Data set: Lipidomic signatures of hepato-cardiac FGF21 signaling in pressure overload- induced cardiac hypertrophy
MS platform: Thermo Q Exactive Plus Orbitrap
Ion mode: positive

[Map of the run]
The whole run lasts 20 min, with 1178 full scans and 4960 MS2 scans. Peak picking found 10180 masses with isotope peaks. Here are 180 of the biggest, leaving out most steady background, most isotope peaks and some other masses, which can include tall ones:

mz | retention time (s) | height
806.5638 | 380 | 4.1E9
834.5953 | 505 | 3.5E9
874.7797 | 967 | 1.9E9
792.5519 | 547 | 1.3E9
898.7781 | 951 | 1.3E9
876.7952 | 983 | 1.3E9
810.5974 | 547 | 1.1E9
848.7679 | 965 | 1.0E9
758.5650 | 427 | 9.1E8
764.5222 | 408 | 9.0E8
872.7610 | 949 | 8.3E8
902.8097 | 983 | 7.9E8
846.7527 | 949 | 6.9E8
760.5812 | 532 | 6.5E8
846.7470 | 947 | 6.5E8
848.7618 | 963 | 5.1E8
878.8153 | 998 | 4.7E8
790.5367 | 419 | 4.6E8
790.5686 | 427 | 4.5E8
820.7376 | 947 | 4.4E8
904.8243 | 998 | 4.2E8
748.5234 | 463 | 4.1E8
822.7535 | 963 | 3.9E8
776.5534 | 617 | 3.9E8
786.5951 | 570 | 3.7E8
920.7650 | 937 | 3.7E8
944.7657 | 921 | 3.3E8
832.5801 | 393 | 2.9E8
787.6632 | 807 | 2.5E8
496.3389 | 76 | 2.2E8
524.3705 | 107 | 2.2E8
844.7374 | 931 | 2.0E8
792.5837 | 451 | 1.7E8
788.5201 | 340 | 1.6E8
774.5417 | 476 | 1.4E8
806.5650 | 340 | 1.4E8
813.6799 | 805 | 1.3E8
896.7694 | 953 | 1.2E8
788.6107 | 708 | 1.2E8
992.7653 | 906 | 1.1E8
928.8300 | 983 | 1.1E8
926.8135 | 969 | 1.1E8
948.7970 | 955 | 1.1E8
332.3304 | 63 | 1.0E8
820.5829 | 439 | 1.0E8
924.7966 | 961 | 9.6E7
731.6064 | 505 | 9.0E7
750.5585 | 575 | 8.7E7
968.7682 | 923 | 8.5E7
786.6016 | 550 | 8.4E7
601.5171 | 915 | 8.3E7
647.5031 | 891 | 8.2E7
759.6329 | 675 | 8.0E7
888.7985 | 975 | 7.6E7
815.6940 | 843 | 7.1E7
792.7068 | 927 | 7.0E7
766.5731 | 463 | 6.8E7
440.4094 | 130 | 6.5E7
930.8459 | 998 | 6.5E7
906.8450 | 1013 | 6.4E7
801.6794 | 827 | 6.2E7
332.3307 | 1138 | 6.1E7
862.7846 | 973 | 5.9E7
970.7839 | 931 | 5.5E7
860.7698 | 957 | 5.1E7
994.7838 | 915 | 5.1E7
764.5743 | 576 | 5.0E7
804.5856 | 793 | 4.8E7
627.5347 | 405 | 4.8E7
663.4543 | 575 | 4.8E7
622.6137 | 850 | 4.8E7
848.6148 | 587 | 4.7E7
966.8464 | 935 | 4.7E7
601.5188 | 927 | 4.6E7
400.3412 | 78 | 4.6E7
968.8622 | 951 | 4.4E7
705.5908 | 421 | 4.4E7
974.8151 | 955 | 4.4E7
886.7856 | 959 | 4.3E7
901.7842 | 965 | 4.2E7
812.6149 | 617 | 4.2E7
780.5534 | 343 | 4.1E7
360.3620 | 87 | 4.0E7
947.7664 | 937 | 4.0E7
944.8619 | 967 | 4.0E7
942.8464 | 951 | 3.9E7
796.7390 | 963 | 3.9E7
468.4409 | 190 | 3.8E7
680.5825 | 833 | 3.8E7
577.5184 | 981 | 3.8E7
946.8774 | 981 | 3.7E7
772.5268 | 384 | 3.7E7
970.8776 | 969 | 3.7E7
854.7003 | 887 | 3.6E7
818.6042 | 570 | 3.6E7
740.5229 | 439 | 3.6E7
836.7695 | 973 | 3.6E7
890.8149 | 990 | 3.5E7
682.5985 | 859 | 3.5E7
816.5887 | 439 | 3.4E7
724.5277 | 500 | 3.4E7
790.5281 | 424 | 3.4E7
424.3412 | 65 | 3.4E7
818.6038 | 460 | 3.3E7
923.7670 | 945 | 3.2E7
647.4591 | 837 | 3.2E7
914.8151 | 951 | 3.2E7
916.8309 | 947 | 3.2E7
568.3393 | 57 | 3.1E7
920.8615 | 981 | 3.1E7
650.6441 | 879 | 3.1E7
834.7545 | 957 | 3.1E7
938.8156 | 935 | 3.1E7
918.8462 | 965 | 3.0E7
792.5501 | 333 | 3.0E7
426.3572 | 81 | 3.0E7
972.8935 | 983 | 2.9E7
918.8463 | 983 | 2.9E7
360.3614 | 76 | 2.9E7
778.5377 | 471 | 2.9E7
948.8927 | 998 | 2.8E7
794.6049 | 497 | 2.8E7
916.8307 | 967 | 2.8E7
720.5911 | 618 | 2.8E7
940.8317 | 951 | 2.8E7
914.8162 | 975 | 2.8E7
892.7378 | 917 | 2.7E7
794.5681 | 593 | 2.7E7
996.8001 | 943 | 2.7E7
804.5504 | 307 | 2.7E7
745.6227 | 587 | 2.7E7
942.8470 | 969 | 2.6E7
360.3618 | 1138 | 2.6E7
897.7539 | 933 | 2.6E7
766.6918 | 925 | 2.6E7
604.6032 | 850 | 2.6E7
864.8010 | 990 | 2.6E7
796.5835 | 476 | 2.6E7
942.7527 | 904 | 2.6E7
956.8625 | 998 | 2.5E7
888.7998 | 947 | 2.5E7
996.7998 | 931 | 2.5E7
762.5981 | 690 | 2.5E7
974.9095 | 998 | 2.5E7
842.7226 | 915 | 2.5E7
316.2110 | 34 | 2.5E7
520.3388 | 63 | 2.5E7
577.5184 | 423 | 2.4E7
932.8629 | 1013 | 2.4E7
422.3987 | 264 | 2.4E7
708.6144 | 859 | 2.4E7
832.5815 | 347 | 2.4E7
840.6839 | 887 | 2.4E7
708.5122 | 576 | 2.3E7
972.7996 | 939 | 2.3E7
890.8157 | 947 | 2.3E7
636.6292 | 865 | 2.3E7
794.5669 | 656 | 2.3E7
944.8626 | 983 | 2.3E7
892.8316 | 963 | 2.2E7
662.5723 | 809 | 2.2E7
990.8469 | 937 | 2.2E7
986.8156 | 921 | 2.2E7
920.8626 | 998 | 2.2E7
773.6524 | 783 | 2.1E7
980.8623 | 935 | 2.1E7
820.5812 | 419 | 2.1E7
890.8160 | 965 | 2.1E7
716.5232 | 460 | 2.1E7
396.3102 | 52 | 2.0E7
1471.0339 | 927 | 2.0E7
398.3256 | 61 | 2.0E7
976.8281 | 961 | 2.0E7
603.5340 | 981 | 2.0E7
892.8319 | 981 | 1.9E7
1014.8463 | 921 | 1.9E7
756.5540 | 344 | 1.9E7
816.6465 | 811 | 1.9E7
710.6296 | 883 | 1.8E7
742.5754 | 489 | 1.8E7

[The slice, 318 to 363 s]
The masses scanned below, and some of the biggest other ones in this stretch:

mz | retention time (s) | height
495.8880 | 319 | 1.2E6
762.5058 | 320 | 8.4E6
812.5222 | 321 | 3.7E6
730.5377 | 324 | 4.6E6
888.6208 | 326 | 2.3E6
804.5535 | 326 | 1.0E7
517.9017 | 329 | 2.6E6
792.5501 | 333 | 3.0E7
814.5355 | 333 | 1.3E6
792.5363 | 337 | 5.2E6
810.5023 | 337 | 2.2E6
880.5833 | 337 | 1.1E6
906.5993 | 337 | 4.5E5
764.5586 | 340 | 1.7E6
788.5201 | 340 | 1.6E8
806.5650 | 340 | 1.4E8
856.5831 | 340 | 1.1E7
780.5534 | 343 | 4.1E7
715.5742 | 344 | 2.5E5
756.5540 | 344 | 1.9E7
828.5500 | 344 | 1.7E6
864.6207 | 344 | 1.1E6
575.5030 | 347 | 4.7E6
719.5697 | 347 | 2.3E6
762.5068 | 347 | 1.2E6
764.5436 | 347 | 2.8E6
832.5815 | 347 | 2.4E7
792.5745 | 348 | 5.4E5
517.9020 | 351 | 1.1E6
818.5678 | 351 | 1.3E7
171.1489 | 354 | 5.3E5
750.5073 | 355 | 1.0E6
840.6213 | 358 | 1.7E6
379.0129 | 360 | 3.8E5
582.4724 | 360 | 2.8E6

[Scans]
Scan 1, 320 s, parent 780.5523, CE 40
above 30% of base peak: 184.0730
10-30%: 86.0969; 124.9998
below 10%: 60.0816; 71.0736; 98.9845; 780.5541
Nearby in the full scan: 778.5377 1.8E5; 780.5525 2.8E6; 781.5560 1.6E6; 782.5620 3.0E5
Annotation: Lipid: PC 36:5 (C44H78NO8P, [M+H]+).
Assigned peaks:
  m/z 60.0816 C3H10N+
  m/z 86.0969 C5H12N+
  m/z 124.9998 C2H6O4P+
  m/z 184.0730 C5H15NO4P+
  m/z 780.5541 precursor

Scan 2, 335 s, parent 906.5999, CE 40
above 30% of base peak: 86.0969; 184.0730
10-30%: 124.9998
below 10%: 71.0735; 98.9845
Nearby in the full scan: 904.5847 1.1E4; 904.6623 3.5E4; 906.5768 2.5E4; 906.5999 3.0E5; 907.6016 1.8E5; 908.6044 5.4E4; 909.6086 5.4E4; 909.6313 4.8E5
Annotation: phosphatidylcholine; PC 46:12; C54H84NO8P; [M+H]+.
Assigned peaks:
  m/z 86.0969 C5H12N+
  m/z 98.9845 H4O4P+
  m/z 124.9998 C2H6O4P+
  m/z 184.0730 C5H15NO4P+

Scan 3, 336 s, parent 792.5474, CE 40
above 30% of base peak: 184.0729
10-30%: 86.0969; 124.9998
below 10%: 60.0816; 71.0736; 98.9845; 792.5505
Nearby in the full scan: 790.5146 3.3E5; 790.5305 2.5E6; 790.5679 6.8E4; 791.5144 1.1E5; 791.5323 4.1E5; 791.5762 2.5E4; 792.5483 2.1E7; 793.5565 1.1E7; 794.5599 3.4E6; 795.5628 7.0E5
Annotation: Best ion formula, uncertain: C45H79NO8P+.
Assigned peaks:
  m/z 60.0816 C3H10N+
  m/z 86.0969 C5H12N+
  m/z 98.9845 H4O4P+
  m/z 124.9998 C2H6O4P+
  m/z 184.0729 C5H15NO4P+
  m/z 792.5505 precursor

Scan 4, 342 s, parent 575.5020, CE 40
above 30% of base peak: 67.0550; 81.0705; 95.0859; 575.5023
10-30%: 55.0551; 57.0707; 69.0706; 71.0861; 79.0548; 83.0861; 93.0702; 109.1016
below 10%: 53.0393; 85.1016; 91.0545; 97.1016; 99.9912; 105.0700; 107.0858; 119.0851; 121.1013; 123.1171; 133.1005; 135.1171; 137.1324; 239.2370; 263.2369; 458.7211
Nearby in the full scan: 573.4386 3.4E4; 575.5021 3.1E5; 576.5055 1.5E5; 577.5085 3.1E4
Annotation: Composition C37H67O4+; not identified further. Estimated probability 1.00. Likely class: Glycerolipids.
Assigned peaks:
  m/z 53.0393 C4H5+
  m/z 55.0551 C4H7+
  m/z 57.0707 C4H9+
  m/z 67.0550 C5H7+
  m/z 69.0706 C5H9+
  m/z 71.0861 C5H11+
  m/z 79.0548 C6H7+
  m/z 81.0705 C6H9+
  m/z 83.0861 C6H11+
  m/z 85.1016 C6H13+
  m/z 91.0545 C7H7+
  m/z 93.0702 C7H9+
  m/z 95.0859 C7H11+
  m/z 97.1016 C7H13+
  m/z 105.0700 C8H9+
  m/z 107.0858 C8H11+
  m/z 109.1016 C8H13+
  m/z 119.0851 C9H11+
  m/z 121.1013 C9H13+
  m/z 123.1171 C9H15+
  m/z 135.1171 C10H15+
  m/z 137.1324 C10H17+
  m/z 239.2370 C16H31O+
  m/z 263.2369 C18H31O+
  m/z 575.5023 precursor

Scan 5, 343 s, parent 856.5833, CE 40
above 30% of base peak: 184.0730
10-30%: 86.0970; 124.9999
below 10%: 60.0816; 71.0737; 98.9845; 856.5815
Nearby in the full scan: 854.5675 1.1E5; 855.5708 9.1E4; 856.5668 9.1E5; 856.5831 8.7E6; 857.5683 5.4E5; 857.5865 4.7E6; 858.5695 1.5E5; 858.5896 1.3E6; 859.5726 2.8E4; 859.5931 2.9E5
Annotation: Lipid: PC 42:9 (C50H82NO8P, [M+H]+). Sum composition; the individual chains are not resolved.
Assigned peaks:
  m/z 60.0816 C3H10N+
  m/z 86.0970 C5H12N+
  m/z 98.9845 H4O4P+
  m/z 124.9999 C2H6O4P+
  m/z 184.0730 C5H15NO4P+
  m/z 856.5815 precursor

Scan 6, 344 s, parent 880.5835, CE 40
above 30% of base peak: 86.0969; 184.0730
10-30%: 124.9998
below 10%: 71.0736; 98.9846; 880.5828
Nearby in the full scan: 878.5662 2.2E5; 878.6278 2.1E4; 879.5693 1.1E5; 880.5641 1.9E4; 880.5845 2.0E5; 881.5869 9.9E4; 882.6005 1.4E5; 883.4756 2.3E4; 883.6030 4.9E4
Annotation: Lipid: PC 44:11 (C52H82NO8P, [M+H]+). Sum composition; the individual chains are not resolved.
Assigned peaks:
  m/z 86.0969 C5H12N+
  m/z 98.9846 H4O4P+
  m/z 124.9998 C2H6O4P+
  m/z 184.0730 C5H15NO4P+
  m/z 880.5828 precursor

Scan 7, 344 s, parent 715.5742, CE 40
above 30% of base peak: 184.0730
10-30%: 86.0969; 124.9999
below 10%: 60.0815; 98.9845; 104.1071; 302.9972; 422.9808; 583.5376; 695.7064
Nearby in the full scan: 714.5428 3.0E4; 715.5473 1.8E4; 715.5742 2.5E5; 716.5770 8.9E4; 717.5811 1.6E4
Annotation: Lipid: SM 35:2;O2 (C40H79N2O6P, [M+H]+).
Assigned peaks:
  m/z 60.0815 C3H10N+
  m/z 86.0969 C5H12N+
  m/z 98.9845 H4O4P+
  m/z 124.9999 C2H6O4P+
  m/z 184.0730 C5H15NO4P+

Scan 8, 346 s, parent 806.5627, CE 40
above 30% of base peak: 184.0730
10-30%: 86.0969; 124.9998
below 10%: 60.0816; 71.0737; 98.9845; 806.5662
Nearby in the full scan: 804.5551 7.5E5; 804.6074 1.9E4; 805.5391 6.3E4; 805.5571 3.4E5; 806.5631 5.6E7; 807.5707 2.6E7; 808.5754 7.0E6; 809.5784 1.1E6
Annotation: [M+H]+ of PC 38:6, C46H80NO8P. Estimated probability 0.99.
Assigned peaks:
  m/z 60.0816 C3H10N+
  m/z 86.0969 C5H12N+
  m/z 124.9998 C2H6O4P+
  m/z 184.0730 C5H15NO4P+
  m/z 806.5662 precursor

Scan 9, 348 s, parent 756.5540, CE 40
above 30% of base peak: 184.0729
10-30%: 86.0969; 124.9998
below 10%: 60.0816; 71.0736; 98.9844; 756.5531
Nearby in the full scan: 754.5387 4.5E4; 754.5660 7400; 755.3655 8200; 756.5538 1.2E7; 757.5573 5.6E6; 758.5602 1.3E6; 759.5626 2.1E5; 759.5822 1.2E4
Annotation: phosphatidylcholine; PC 34:3; C42H78NO8P; [M+H]+. Only the total of carbons and double bonds is known.
Assigned peaks:
  m/z 60.0816 C3H10N+
  m/z 86.0969 C5H12N+
  m/z 124.9998 C2H6O4P+
  m/z 184.0729 C5H15NO4P+
  m/z 756.5531 precursor

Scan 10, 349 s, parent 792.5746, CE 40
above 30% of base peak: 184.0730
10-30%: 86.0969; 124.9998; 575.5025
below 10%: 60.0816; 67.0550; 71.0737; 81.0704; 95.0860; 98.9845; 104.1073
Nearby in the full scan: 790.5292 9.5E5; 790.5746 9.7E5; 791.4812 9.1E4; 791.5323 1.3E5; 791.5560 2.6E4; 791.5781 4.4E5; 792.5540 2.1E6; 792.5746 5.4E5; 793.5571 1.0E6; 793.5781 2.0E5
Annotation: [M+H]+ of PC 34:1;O2, C42H82NO10P. Estimated probability 0.91.
Assigned peaks:
  m/z 60.0816 C3H10N+
  m/z 86.0969 C5H12N+
  m/z 98.9845 H4O4P+
  m/z 124.9998 C2H6O4P+
  m/z 184.0730 C5H15NO4P+
  m/z 575.5025 C37H67O4+

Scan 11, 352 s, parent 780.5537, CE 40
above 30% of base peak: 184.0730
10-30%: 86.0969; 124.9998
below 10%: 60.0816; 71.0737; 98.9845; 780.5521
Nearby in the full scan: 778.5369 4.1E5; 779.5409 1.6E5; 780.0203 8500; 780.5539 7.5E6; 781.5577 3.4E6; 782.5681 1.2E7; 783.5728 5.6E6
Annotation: Lipid: PC 36:5 (C44H78NO8P, [M+H]+).
Assigned peaks:
  m/z 60.0816 C3H10N+
  m/z 86.0969 C5H12N+
  m/z 124.9998 C2H6O4P+
  m/z 184.0730 C5H15NO4P+
  m/z 780.5521 precursor

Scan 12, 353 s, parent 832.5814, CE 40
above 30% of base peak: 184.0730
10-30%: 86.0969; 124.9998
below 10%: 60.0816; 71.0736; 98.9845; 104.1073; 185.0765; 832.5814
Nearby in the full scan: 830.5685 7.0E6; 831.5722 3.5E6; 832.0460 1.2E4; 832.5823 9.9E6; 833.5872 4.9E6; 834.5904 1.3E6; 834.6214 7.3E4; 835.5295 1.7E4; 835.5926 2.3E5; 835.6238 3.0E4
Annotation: Level 3: PC 40:7 | C48H82NO8P | [M+H]+.
Assigned peaks:
  m/z 60.0816 C3H10N+
  m/z 86.0969 C5H12N+
  m/z 98.9845 H4O4P+
  m/z 124.9998 C2H6O4P+
  m/z 184.0730 C5H15NO4P+
  m/z 832.5814 precursor

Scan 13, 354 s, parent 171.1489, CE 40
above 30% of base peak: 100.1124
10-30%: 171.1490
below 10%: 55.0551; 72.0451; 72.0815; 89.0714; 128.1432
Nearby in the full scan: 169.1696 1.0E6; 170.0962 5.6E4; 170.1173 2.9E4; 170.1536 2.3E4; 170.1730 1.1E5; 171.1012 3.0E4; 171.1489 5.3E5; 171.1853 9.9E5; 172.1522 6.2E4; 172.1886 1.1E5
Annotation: Ion C9H19N2O+, likely [M+H]+ of C9H18N2O; structure open. Estimated probability 0.92.
Assigned peaks:
  m/z 55.0551 C4H7+
  m/z 72.0451 C3H6NO+ (C6H13N lost)
  m/z 72.0815 C4H10N+ (C5H9NO lost)
  m/z 89.0714 C3H9N2O+ (C6H10 lost)
  m/z 100.1124 C6H14N+ (C3H5NO lost)
  m/z 128.1432 C8H18N+ (HNCO lost)
  m/z 171.1490 precursor
Candidates for C9H18N2O [M+H]+, with the chance of each:
  3-amino-N-cyclohexylpropanamide, NCCC(=O)NC1CCCCC1 0.04
  1-Cyclohexyl-3-ethylurea, CCNC(=O)NC1CCCCC1 0.04
  2-amino-N-cyclohexylpropanamide, CC(N)C(=O)NC1CCCCC1 0.03
  other 0.89

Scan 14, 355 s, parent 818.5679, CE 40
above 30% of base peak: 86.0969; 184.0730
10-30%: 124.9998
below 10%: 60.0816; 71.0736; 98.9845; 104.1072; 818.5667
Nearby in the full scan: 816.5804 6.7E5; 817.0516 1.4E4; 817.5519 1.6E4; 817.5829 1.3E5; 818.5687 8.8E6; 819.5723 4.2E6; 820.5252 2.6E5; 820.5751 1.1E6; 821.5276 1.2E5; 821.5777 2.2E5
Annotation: Composition C47H81NO8P+; not identified further. Estimated probability 0.94.
Assigned peaks:
  m/z 60.0816 C3H10N+
  m/z 86.0969 C5H12N+
  m/z 98.9845 H4O4P+
  m/z 124.9998 C2H6O4P+
  m/z 184.0730 C5H15NO4P+
  m/z 818.5667 precursor

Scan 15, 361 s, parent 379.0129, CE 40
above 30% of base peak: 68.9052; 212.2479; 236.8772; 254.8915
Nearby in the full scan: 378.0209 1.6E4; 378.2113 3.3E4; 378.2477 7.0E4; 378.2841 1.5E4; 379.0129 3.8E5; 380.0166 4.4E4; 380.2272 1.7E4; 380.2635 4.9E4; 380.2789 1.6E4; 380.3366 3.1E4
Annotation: Reads as inorganic or metal-containing ion. Estimated probability 0.65.

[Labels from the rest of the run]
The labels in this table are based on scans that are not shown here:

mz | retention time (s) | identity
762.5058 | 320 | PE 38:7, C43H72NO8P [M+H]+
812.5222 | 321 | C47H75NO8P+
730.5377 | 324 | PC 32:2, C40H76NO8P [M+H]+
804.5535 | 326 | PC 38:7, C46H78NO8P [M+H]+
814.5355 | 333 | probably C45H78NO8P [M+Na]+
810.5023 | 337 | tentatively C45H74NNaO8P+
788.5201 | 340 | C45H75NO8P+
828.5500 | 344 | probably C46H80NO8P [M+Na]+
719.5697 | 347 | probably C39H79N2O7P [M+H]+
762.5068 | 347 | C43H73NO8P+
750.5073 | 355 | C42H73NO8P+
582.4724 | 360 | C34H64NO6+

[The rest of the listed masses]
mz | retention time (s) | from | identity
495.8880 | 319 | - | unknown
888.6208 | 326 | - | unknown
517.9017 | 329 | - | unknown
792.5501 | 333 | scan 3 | tentatively C45H79NO8P+
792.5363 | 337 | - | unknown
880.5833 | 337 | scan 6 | PC 44:11, C52H82NO8P [M+H]+
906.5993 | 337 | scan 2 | PC 46:12, C54H84NO8P [M+H]+
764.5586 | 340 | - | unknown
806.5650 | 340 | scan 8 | PC 38:6, C46H80NO8P [M+H]+
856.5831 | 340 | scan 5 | PC 42:9, C50H82NO8P [M+H]+
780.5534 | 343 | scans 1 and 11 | PC 36:5, C44H78NO8P [M+H]+
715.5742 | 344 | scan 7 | SM 35:2;O2, C40H79N2O6P [M+H]+
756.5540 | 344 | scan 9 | PC 34:3, C42H78NO8P [M+H]+
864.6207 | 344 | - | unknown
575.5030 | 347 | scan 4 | C37H67O4+
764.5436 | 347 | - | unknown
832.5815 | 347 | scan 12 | PC 40:7, C48H82NO8P [M+H]+
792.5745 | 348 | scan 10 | PC 34:1;O2, C42H82NO10P [M+H]+
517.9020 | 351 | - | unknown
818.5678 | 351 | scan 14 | C47H81NO8P+
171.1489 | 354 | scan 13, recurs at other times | probably C9H18N2O [M+H]+ (perhaps background, or a peak's tail)
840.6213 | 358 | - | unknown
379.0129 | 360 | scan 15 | probably an inorganic or metal-containing ion